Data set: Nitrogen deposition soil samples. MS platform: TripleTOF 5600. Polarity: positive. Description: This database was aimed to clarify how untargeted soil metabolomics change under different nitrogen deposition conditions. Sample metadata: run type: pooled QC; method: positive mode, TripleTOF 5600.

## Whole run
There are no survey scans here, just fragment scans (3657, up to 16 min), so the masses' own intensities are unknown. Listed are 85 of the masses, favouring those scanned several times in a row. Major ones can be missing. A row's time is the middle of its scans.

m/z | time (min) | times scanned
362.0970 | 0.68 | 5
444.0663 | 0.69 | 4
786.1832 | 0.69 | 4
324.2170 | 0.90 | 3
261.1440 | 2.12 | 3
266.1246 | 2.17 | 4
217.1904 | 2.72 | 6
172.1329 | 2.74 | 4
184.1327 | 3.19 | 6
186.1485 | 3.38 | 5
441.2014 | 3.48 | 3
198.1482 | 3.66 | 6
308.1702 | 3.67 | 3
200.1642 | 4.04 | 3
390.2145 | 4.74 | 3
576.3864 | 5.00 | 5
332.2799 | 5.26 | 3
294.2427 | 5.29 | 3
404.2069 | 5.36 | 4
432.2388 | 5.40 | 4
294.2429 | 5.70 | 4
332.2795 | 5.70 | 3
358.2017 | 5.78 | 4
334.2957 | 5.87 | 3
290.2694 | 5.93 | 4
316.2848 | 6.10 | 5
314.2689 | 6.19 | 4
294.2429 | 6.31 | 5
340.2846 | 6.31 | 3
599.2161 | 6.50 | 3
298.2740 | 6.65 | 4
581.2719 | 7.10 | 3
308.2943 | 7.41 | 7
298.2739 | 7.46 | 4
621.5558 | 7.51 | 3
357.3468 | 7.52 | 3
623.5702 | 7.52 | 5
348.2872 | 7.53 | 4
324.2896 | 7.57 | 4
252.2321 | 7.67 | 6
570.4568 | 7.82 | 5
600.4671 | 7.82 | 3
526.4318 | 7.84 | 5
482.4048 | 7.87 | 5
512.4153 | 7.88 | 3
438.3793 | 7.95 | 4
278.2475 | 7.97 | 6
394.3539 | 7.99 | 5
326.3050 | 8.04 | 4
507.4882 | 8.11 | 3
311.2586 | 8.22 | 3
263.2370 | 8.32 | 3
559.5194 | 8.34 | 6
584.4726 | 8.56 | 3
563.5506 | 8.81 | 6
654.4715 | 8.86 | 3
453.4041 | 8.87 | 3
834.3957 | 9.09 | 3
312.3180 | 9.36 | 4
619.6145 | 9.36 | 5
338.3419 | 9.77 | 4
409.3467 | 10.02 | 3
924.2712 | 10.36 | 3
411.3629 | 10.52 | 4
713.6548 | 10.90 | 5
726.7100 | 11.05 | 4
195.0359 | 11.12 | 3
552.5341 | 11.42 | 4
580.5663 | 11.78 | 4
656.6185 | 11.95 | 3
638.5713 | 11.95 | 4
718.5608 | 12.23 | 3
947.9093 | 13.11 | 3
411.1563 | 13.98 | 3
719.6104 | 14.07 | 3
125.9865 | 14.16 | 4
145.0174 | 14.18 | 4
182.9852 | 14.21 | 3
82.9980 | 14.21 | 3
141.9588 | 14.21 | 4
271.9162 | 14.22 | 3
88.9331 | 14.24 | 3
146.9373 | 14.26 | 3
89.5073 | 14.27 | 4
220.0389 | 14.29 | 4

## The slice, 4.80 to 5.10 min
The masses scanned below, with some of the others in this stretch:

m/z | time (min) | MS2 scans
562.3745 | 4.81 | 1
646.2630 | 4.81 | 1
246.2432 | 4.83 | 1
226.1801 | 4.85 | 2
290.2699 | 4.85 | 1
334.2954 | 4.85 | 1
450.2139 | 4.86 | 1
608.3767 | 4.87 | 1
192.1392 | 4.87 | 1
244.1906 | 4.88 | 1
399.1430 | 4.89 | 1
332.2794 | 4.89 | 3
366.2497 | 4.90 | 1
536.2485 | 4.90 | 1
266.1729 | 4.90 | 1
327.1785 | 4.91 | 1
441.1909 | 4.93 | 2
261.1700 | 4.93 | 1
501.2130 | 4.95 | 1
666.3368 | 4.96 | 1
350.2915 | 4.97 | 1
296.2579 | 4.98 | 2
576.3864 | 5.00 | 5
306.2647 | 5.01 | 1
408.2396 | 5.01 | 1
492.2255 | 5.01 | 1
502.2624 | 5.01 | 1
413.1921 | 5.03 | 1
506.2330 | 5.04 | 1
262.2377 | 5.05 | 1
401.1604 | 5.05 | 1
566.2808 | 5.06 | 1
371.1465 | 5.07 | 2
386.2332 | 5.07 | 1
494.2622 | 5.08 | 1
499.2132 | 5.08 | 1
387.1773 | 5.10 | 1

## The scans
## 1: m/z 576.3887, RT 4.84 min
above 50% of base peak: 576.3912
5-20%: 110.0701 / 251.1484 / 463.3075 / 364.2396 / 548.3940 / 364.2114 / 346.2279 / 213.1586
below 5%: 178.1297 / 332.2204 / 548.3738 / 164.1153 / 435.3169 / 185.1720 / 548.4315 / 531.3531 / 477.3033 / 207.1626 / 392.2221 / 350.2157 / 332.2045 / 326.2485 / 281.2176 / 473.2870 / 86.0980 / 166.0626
Best ion formula, uncertain: C29H50N7O5+. A better scan would help confirm this. (p = 0.85).
Peak assignments: m/z 576.3912 precursor; m/z 548.3940 C28H50N7O4+ loss of CO; m/z 477.3033 C23H39N7O4+•; m/z 473.2870 C24H37N6O4+; m/z 463.3075 C28H39N4O2+; m/z 350.2157 C12H28N7O5+; m/z 332.2045 C12H26N7O4+; m/z 326.2485 C22H32NO+; m/z 281.2176 C11H29N4O4+; m/z 207.1626 C13H21NO+•; m/z 178.1297 C5H16N5O2+; m/z 166.0626 C9H10O3+•

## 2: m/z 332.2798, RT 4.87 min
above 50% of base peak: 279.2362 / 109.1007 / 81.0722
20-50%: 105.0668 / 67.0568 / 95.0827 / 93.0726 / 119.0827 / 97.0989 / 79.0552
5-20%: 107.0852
Best ion formula, uncertain: C18H38NO4+.

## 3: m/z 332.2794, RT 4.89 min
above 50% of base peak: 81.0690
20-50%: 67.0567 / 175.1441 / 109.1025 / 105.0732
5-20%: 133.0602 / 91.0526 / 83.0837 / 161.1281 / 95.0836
Best ion formula, uncertain: C18H38NO4+.

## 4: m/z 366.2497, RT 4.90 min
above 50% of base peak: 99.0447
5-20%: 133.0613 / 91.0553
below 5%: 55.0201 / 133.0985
[M+NH4]+ of C17H32O7; best candidate, uncertain: C=CC(=O)OCCOCCOCCOCCOCCOCCCC. A better scan would help confirm this. (p = 0.54).
Possible structures for C17H32O7 [M+NH4]+ (probability): C=CC(=O)OCCOCCOCCOCCOCCOCCCC: 0.54; something else: 0.46
Peak assignments: m/z 99.0447 C5H7O2+; m/z 91.0553 C7H7+

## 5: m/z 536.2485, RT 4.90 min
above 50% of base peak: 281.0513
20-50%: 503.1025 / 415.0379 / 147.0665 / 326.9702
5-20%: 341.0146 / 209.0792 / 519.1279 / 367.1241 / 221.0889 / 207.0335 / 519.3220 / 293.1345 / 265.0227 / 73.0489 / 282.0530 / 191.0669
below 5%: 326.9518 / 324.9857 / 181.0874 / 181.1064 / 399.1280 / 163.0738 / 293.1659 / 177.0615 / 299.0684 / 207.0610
Reads as siloxane background ion. (p = 0.95)

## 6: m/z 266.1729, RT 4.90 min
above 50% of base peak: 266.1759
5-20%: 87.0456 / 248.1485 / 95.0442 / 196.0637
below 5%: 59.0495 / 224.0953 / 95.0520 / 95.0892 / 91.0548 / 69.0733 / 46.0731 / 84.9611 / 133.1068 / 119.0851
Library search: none. No confident formula. Small ions: 119.0851 C9H11+, 59.0495 C3H7O+.

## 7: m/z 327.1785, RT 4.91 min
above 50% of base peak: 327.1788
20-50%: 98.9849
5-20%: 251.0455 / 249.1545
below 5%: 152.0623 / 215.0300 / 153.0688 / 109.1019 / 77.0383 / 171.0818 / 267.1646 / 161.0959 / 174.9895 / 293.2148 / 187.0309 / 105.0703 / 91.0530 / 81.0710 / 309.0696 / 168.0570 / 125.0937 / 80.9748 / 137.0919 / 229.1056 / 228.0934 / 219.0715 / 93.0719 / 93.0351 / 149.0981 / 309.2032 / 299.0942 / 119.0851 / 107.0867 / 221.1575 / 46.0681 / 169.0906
Best ion formula, uncertain: C15H28NaO6+. Another ion of the same compound would help confirm this. (p = 0.81).
Peak assignments: m/z 327.1788 precursor; m/z 161.0959 C11H13O+; m/z 153.0688 C12H9+; m/z 125.0937 C6H14NaO+; m/z 109.1019 C8H13+; m/z 105.0703 C8H9+; m/z 81.0710 C6H9+; m/z 77.0383 C6H5+

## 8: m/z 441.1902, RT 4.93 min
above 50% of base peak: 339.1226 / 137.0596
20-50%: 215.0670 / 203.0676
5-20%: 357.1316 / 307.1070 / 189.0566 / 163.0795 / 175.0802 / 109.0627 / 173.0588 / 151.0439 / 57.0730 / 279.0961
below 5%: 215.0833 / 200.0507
Likely formula C25H28O7 ([M+H]+, ion C25H29O7+). A better scan would help confirm this. (p = 0.74).
Possible structures for C25H28O7 [M+H]+ (probability): COc1cc(C2Oc3c(OC)cc(C=CC=O)cc3C2COC(=O)CC(C)C)ccc1O: 0.33; something else: 0.67
Peak assignments: m/z 357.1316 C20H21O6+ loss of C5H8O; m/z 339.1226 C20H19O5+; m/z 173.0588 C11H9O2+; m/z 137.0596 C8H9O2+

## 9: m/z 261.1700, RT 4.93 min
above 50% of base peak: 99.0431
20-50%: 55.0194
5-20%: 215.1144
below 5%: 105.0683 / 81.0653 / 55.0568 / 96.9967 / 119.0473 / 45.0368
Best ion formula, uncertain: C13H25O5+. A better scan would help confirm this. (p = 0.81).
Peak assignments: m/z 99.0431 C5H7O2+

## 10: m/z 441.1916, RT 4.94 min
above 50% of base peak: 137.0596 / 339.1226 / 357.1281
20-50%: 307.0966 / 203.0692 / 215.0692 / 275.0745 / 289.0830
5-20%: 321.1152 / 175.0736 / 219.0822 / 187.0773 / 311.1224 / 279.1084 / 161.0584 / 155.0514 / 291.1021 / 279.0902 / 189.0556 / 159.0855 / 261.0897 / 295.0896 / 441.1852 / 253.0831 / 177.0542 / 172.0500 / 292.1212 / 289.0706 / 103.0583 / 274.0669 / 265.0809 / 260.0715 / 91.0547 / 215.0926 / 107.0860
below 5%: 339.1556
Likely formula C25H28O7 ([M+H]+, ion C25H29O7+). (p = 0.78).
Possible structures for C25H28O7 [M+H]+ (probability): COc1cc(C2Oc3c(OC)cc(C=CC=O)cc3C2COC(=O)CC(C)C)ccc1O: 0.44; something else: 0.56
Peak assignments: m/z 339.1226 C20H19O5+; m/z 307.0966 C19H15O4+; m/z 291.1021 C19H15O3+; m/z 289.0706 C15H13O6+; m/z 261.0897 C18H13O2+; m/z 215.0926 C10H15O5+; m/z 215.0692 C13H11O3+; m/z 203.0692 C12H11O3+; m/z 189.0556 C11H9O3+; m/z 177.0542 C10H9O3+; m/z 137.0596 C8H9O2+; m/z 107.0860 C8H11+; m/z 91.0547 C7H7+

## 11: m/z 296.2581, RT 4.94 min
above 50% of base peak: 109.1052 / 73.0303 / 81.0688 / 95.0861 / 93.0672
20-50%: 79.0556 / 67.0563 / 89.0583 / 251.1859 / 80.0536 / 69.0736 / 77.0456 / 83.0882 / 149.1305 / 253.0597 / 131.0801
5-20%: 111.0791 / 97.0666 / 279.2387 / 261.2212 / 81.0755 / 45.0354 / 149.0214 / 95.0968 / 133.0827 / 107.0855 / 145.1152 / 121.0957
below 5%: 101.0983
Composition C18H34NO2+; not identified further. A better scan would help confirm this. Some main peaks are unassigned, so the spectrum may be mixed.

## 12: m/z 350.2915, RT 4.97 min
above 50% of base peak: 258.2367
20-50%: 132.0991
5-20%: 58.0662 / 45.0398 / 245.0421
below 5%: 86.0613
Best ion formula, uncertain: C18H40NO5+. Another ion of the same compound would help confirm this.

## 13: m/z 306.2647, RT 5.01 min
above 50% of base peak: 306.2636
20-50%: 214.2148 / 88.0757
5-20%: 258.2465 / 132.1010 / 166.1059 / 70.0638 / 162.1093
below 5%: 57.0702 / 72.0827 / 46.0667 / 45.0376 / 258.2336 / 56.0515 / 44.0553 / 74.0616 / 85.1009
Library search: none. No confident formula. Small ions: 88.0757 C4H10NO+, 57.0702 C4H9+.

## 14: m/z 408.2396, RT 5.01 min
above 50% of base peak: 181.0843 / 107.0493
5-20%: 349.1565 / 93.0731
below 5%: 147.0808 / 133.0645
Best ion formula, uncertain: C22H34NO6+. A better scan would help confirm this.

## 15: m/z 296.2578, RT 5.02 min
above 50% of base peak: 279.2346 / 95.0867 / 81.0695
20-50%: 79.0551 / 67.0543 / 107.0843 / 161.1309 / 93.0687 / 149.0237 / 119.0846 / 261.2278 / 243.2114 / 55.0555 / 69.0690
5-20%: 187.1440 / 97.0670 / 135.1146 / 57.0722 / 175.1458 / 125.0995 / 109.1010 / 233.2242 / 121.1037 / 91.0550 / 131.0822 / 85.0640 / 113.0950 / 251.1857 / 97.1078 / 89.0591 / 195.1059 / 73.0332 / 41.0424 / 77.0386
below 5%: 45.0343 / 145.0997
Composition C18H34NO2+; not identified further. A better scan would help confirm this.

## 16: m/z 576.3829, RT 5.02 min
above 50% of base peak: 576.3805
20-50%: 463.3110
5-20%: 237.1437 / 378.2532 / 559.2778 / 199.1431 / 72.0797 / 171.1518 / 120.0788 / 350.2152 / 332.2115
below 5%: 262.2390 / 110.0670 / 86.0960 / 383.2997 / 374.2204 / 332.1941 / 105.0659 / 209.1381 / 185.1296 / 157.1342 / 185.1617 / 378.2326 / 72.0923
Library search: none. No confident formula. Small ions: 157.1342 C8H17N2O+, 86.0960 C5H12N+, 72.0797 C4H10N+. Possible markers: 86.0960 (leucine or isoleucine immonium).

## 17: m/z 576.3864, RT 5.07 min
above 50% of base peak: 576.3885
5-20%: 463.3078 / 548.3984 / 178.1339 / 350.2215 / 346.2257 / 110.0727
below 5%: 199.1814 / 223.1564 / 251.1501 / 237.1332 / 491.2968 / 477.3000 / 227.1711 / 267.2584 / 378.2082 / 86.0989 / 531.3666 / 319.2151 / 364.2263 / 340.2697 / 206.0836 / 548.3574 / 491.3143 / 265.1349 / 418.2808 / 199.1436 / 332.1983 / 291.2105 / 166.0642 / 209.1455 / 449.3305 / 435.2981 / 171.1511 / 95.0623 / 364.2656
Likely formula C29H49N7O5 ([M+H]+, ion C29H50N7O5+). A better scan would help confirm this. (p = 0.81).
Peak assignments: m/z 576.3885 precursor; m/z 548.3574 C27H46N7O5+ loss of C2H4; m/z 531.3666 C28H47N6O4+ loss of CH3NO; m/z 491.3143 C28H39N6O2+; m/z 491.2968 C24H39N6O5+ loss of C5H11N; m/z 477.3000 C27H37N6O2+; m/z 463.3078 C28H39N4O2+; m/z 449.3305 C28H41N4O+; m/z 418.2808 C22H36N5O3+; m/z 364.2263 C21H32O5+•; m/z 350.2215 C19H30N2O4+•; m/z 340.2697 C17H34N5O2+; m/z 332.1983 C18H26N3O3+; m/z 291.2105 C22H27+; m/z 265.1349 C17H17N2O+; m/z 251.1501 C12H19N4O2+; m/z 223.1564 C11H19N4O+; m/z 206.0836 C14H10N2+•; m/z 199.1814 C11H23N2O+; m/z 199.1436 C10H19N2O2+; m/z 178.1339 C10H16N3+; m/z 166.0642 C12H8N+

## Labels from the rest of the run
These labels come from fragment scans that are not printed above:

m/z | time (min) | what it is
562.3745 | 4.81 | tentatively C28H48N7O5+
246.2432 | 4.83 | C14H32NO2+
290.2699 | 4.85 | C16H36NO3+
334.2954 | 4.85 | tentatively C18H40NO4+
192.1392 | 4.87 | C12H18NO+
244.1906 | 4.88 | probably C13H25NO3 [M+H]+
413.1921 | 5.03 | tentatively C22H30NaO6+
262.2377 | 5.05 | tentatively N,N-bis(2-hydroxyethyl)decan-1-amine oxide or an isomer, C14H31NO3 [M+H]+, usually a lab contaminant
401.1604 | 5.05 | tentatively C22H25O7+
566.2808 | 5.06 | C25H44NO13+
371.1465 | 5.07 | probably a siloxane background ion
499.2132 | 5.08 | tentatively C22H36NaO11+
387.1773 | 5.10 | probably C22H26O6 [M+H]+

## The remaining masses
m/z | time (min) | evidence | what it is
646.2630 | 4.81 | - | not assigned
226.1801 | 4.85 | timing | probably [M+H-H2O]+ of the molecule that gives 244.1906 (C13H25NO3)
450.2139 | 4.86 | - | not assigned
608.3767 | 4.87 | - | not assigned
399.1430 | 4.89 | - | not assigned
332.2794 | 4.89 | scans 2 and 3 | tentatively C18H38NO4+
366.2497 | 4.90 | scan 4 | tentatively C=CC(=O)OCCOCCOCCOCCOCCOCCCC, C17H32O7 [M+NH4]+, usually a lab contaminant
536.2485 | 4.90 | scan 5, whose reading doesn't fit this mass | not assigned
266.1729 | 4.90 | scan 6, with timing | probably [M+Na]+ of the molecule that gives 244.1906 (C13H25NO3)
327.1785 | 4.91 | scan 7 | tentatively C15H28NaO6+
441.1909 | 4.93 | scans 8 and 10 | probably C25H28O7 [M+H]+
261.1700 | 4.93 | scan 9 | tentatively C13H25O5+
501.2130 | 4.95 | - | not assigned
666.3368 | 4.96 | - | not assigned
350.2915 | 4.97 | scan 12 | tentatively C18H40NO5+
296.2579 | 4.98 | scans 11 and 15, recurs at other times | probably C18H34NO2+ (the spectrum may be mixed) (perhaps background, or a peak's tail)
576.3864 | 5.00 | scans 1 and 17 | probably C29H49N7O5 [M+H]+
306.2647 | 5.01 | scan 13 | not assigned
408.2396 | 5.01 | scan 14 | tentatively C22H34NO6+
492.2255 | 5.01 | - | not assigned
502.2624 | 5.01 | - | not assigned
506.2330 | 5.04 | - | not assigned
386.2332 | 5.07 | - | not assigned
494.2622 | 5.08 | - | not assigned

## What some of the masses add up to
- At 4.88 min, 3 masses probably come from one molecule, C13H25NO3: 244.1906 [M+H]+, 266.1729 [M+Na]+ and 226.1801 [M+H-H2O]+.